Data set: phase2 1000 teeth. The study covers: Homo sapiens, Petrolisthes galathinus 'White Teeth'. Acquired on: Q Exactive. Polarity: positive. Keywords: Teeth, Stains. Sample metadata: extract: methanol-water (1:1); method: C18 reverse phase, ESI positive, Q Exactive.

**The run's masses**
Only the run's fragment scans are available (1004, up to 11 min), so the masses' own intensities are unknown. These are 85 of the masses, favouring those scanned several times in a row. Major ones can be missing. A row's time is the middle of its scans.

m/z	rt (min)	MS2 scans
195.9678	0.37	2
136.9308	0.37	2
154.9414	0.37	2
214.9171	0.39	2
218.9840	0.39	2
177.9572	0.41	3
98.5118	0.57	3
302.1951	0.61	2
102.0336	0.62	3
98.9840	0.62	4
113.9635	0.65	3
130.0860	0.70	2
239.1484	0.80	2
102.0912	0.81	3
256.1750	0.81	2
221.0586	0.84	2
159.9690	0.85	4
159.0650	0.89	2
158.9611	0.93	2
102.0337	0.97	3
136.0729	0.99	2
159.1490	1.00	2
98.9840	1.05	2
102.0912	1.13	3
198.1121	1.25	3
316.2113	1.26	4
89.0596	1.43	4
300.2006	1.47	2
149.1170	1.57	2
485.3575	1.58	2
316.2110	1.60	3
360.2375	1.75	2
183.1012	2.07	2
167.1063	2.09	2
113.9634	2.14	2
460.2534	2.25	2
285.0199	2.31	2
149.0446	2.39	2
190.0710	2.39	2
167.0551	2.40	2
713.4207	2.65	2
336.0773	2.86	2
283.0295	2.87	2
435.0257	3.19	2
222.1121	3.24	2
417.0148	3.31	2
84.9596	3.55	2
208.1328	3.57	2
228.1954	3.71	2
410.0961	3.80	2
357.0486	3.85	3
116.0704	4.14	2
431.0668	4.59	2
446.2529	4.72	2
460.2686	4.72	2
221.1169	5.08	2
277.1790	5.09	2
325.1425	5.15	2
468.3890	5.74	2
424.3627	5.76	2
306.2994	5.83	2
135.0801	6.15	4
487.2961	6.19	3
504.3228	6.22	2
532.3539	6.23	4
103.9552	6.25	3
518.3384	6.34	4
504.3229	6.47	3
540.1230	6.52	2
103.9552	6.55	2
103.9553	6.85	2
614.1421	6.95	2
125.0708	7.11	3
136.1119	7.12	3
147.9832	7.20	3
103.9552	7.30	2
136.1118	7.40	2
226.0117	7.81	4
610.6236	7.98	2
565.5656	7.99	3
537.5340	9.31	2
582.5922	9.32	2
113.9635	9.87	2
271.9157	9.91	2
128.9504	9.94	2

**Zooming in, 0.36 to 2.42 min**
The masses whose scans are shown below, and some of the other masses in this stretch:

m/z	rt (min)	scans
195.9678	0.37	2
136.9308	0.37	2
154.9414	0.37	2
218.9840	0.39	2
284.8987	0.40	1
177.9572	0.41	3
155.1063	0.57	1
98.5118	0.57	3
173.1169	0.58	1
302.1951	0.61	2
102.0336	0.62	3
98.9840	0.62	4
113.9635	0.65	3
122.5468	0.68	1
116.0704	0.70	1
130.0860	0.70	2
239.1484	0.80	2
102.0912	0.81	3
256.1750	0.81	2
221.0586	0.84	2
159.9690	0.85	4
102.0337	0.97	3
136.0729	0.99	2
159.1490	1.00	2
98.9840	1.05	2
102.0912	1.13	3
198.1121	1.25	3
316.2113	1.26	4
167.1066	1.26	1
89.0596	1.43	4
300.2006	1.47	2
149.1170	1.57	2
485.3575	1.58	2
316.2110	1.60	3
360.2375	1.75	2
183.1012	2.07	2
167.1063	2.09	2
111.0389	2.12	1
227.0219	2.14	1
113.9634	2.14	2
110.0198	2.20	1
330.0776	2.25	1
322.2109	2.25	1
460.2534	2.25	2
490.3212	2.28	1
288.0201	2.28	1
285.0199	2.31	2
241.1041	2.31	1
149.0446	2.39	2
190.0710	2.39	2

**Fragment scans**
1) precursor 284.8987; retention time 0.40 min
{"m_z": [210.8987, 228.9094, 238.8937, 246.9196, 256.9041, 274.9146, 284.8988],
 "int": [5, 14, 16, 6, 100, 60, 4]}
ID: Ion formula probably C3H4NaO8P2S+.
Fragment ions:
  m/z 210.8987 CH2NaO5P2S+ loss of C2H2O3
  m/z 228.9094 CH4NaO6P2S+ loss of C2O2
  m/z 238.8937 C2H2NaO6P2S+ loss of CH2O2
  m/z 256.9041 C2H4NaO7P2S+ loss of CO
  m/z 284.8988 C3H4NaO8P2S+ precursor

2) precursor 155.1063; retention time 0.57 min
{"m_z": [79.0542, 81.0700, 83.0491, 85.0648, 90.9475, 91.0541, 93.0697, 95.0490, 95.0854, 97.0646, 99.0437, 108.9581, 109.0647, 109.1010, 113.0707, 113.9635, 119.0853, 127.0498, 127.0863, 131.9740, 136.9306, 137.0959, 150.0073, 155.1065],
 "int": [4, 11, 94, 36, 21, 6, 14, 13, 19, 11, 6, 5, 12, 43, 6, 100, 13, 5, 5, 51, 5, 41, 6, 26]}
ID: Likely formula C9H14O2 ([M+H]+, ion C9H15O2+).
Fragment ions:
  m/z 79.0542 C6H7+ loss of C3H8O2
  m/z 81.0700 C6H9+ loss of C3H6O2
  m/z 83.0491 C5H7O+ loss of C4H8O
  m/z 85.0648 C5H9O+ loss of C4H6O
  m/z 91.0541 C7H7+
  m/z 93.0697 C7H9+ loss of C2H6O2
  m/z 95.0490 C6H7O+ loss of C3H8O
  m/z 95.0854 C7H11+ loss of C2H4O2
  m/z 97.0646 C6H9O+ loss of C3H6O
  m/z 99.0437 C5H7O2+ loss of C4H8
  m/z 109.0647 C7H9O+ loss of C2H6O
  m/z 109.1010 C8H13+ loss of CH2O2
  m/z 119.0853 C9H11+ loss of 2 H2O
  m/z 137.0959 C9H13O+ loss of H2O
  m/z 155.1065 C9H15O2+ precursor
Structure candidates for C9H14O2 [M+H]+, most likely first:
  4-Oxo-2-nonenal, CCCCCC(=O)C=CC=O: 6%
  5-pentyl-3H-furan-2-one, CCCCCC1=CCC(=O)O1: 6%
  2-propan-2-ylcyclohexane-1,4-dione, CC(C)C1CC(=O)CCC1=O: 3%
  none of these: 85%

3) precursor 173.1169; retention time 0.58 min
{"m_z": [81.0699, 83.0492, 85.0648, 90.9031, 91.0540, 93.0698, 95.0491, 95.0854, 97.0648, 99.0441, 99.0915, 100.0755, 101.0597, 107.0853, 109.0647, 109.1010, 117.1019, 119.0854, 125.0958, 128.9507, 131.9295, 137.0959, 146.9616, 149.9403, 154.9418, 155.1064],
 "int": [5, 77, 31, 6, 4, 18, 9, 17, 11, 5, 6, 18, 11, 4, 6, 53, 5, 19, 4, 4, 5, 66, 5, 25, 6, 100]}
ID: Likely formula C9H16O3 ([M+H]+, ion C9H17O3+).
Fragment ions:
  m/z 81.0699 C6H9+ loss of C3H8O3
  m/z 83.0492 C5H7O+ loss of C4H10O2
  m/z 85.0648 C5H9O+ loss of C4H8O2
  m/z 91.0540 C7H7+
  m/z 93.0698 C7H9+
  m/z 95.0491 C6H7O+
  m/z 95.0854 C7H11+ loss of C2H6O3
  m/z 97.0648 C6H9O+ loss of C3H8O2
  m/z 99.0441 C5H7O2+ loss of C4H10O
  m/z 101.0597 C5H9O2+ loss of C4H8O
  m/z 107.0853 C8H11+
  m/z 109.0647 C7H9O+
  m/z 109.1010 C8H13+ loss of CH2O2 + H2O
  m/z 119.0854 C9H11+ loss of 3 H2O
  m/z 125.0958 C8H13O+ loss of CH4O2
  m/z 137.0959 C9H13O+ loss of 2 H2O
  m/z 155.1064 C9H15O2+ loss of H2O
Structure candidates for C9H16O3 [M+H]+, most likely first:
  1,7-dioxaspiro[5.5]undecan-5-ol, OC1CCCOC12CCCCO2: 5%
  3-Hydroxy-1,7-dioxaspiro[5.5]undecane, OC1CCC2(CCCCO2)OC1: 4%
  4-Hydroxy-1,7-dioxaspiro[5.5]undecane, OC1CCOC2(CCCCO2)C1: 3%
  none of these: 88%

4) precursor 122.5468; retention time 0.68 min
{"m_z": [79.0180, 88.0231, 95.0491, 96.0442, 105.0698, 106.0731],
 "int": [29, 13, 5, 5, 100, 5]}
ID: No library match. No formula scored well.

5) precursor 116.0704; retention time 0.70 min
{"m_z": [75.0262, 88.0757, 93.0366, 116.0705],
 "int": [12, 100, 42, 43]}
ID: Likely formula C5H9NO2 ([M+H]+, ion C5H10NO2+). This scan alone may not settle the call.
Fragment ions:
  m/z 88.0757 C4H10NO+ loss of CO
  m/z 116.0705 C5H10NO2+ precursor

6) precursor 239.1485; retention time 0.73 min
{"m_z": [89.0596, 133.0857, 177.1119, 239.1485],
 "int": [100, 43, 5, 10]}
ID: Likely pentaethylene glycol, OCCOCCOCCOCCOCCO (C10H22O6, [M+H]+).
Fragment ions:
  m/z 89.0596 C4H9O2+ loss of C6H14O4
  m/z 133.0857 C6H13O3+ loss of C4H10O3
  m/z 177.1119 C8H17O4+ loss of C2H6O2
  m/z 239.1485 C10H23O6+ precursor
Structure candidates for C10H22O6 [M+H]+, most likely first:
  pentaethylene glycol, OCCOCCOCCOCCOCCO: 90%
  none of these: 10%

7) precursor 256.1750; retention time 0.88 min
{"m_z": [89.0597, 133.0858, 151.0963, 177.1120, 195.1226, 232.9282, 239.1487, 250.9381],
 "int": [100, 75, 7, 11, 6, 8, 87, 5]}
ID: Elutes with scan 6, and the two masses fit one molecule, C10H22O6, as [M+H]+ there and [M+NH4]+ here. C10H22O6, seen as [M+NH4]+; assigned to pentaethylene glycol, OCCOCCOCCOCCOCCO.
Fragment ions:
  m/z 89.0597 C4H9O2+
  m/z 133.0858 C6H13O3+
  m/z 151.0963 C6H15O4+ loss of C4H11NO2
  m/z 177.1120 C8H17O4+
  m/z 195.1226 C8H19O5+ loss of C2H7NO
  m/z 239.1487 C10H23O6+ loss of NH3
Structure candidates for C10H22O6 [M+NH4]+, most likely first:
  pentaethylene glycol, OCCOCCOCCOCCOCCO: 91%
  none of these: 9%

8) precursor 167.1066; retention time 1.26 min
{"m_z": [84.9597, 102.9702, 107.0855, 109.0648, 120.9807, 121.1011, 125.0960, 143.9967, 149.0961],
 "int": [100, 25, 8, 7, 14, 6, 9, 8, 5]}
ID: Likely formula C10H14O2 ([M+H]+, ion C10H15O2+). Some main peaks are unassigned, so the spectrum may be mixed.

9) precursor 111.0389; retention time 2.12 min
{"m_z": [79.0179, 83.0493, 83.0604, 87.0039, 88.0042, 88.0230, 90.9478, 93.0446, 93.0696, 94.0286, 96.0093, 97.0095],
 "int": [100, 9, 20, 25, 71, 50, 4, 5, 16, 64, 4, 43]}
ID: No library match. No formula scored well.

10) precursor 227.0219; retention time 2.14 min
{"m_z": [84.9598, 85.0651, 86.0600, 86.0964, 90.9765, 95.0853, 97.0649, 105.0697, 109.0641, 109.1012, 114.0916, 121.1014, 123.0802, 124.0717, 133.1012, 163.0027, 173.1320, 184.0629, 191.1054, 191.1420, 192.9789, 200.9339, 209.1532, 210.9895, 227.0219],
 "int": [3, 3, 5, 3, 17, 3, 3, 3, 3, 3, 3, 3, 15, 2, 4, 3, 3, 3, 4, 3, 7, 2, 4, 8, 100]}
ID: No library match. No formula scored well. Fragments with one fitting formula: 85.0651 C5H9O+.

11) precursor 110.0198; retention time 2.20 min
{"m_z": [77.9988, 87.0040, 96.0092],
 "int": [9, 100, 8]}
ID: Likely inorganic or metal-containing ion. This scan alone may not settle the call.

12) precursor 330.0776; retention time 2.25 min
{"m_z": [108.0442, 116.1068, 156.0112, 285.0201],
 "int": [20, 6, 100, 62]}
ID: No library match. Ranked ion formulas (unconfirmed): C9H20N3O6S2+ 0.13. Precursor loses C2H7N to 285.0201. Fragments with one fitting formula: 116.1068 C6H14NO+, 108.0442 C6H6NO+.

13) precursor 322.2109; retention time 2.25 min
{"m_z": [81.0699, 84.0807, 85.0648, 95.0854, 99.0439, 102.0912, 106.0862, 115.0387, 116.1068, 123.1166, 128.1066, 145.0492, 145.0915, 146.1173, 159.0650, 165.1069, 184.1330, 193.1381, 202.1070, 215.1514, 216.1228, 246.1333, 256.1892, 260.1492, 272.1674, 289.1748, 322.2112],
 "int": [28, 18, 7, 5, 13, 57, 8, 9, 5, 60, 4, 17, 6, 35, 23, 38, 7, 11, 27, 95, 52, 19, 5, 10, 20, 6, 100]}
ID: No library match. No formula scored well. Fragments with one fitting formula: 146.1173 C7H16NO2+, 123.1166 C9H15+, 116.1068 C6H14NO+, 115.0387 C5H7O3+, 106.0862 C4H12NO2+, 102.0912 C5H12NO+, 99.0439 C5H7O2+, 95.0854 C7H11+, 85.0648 C5H9O+, 84.0807 C5H10N+, 81.0699 C6H9+. Often a marker: 84.0807 (lysine or pipecolate immonium); isomers are possible.

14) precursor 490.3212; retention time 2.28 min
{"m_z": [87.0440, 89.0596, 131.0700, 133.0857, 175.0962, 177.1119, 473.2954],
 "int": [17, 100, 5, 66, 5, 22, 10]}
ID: Likely COCCOCCOCCOCCOCCOCCOCCOCCOCCOCCO (C21H44O11, [M+NH4]+).
Fragment ions:
  m/z 87.0440 C4H7O2+
  m/z 89.0596 C4H9O2+
  m/z 131.0700 C6H11O3+
  m/z 133.0857 C6H13O3+
  m/z 175.0962 C8H15O4+
  m/z 177.1119 C8H17O4+
  m/z 473.2954 C21H45O11+ loss of NH3
Structure candidates for C21H44O11 [M+NH4]+, most likely first:
  COCCOCCOCCOCCOCCOCCOCCOCCOCCOCCO: 73%
  none of these: 27%

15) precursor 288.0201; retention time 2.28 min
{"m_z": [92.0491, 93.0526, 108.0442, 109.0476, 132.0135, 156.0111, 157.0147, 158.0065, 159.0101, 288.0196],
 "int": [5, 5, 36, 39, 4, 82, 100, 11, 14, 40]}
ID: Likely Cc1onc(NS(=O)(=O)c2ccc(N)cc2)c1Cl (C10H10ClN3O3S, [M+H]+).
Fragment ions:
  m/z 92.0491 C6H6N+ loss of C4H5ClN2O3S
  m/z 108.0442 C6H6NO+ loss of C4H5ClN2O2S
  m/z 156.0111 C6H6NO2S+ loss of C4H5ClN2O
  m/z 159.0101 C6H7O3S+ loss of C4H4ClN3
  m/z 288.0196 C10H11ClN3O3S+ precursor
Structure candidates for C10H10ClN3O3S [M+H]+, most likely first:
  Cc1onc(NS(=O)(=O)c2ccc(N)cc2)c1Cl: 73%
  none of these: 27%

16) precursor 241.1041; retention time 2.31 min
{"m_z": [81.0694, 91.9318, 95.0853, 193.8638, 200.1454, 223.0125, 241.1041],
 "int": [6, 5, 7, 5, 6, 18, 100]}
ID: Ion formula probably C10H18NaO5+. Another ion of the same compound would help confirm this.

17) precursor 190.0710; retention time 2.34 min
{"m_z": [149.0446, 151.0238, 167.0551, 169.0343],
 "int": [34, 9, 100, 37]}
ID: Likely siloxane background ion.

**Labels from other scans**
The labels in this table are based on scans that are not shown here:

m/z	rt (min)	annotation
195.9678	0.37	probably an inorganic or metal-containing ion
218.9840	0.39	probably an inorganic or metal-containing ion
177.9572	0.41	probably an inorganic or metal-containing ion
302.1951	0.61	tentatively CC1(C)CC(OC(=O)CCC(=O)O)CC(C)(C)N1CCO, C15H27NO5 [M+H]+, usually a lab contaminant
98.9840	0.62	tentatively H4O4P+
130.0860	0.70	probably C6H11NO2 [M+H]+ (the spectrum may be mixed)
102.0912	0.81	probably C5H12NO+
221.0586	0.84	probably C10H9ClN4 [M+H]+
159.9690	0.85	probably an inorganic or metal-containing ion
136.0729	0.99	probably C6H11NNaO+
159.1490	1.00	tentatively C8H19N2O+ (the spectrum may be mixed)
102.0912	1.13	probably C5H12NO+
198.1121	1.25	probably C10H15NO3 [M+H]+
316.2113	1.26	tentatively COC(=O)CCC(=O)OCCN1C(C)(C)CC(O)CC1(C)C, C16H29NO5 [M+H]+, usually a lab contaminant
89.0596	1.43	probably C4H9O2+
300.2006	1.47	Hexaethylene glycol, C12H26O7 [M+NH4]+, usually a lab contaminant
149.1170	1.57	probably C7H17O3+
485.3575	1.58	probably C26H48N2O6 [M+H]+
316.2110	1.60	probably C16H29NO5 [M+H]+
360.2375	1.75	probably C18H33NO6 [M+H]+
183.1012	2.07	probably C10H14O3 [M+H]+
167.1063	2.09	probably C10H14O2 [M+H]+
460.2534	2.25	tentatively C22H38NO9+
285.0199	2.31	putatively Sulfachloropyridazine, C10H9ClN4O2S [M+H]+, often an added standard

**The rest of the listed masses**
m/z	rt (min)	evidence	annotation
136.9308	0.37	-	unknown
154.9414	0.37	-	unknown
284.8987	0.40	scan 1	tentatively C3H4NaO8P2S+
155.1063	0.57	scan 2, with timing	probably [M+H-H2O]+ of the molecule that gives 173.1169 (C9H16O3)
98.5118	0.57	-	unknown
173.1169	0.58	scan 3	probably C9H16O3 [M+H]+
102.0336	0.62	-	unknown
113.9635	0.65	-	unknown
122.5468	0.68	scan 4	unknown
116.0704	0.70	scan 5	probably C5H9NO2 [M+H]+
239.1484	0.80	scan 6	likely pentaethylene glycol, C10H22O6 [M+H]+, usually a lab contaminant
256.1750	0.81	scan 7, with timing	probably [M+NH4]+ of the molecule that gives 239.1484 (likely pentaethylene glycol), usually a lab contaminant
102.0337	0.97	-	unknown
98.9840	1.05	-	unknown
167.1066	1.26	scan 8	probably C10H14O2 [M+H]+ (the spectrum may be mixed)
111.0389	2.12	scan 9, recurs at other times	unknown (perhaps background, or a peak's tail)
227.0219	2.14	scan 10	unknown
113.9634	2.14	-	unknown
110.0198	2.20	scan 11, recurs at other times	probably an inorganic or metal-containing ion (perhaps background, or a peak's tail)
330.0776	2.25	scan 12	unknown
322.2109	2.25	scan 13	unknown
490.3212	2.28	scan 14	likely COCCOCCOCCOCCOCCOCCOCCOCCOCCOCCO, C21H44O11 [M+NH4]+, usually a lab contaminant
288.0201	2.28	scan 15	likely Cc1onc(NS(=O)(=O)c2ccc(N)cc2)c1Cl, C10H10ClN3O3S [M+H]+, often an added standard
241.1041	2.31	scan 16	tentatively C10H18NaO5+
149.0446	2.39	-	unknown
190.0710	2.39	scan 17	probably a siloxane background ion

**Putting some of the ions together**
- At 0.58 min, 2 masses probably come from one molecule, C9H16O3: 173.1169 [M+H]+ and 155.1063 [M+H-H2O]+.
- At 0.80 min, 2 masses probably come from one molecule, likely pentaethylene glycol (C10H22O6), usually a lab contaminant: 239.1484 [M+H]+ and 256.1750 [M+NH4]+.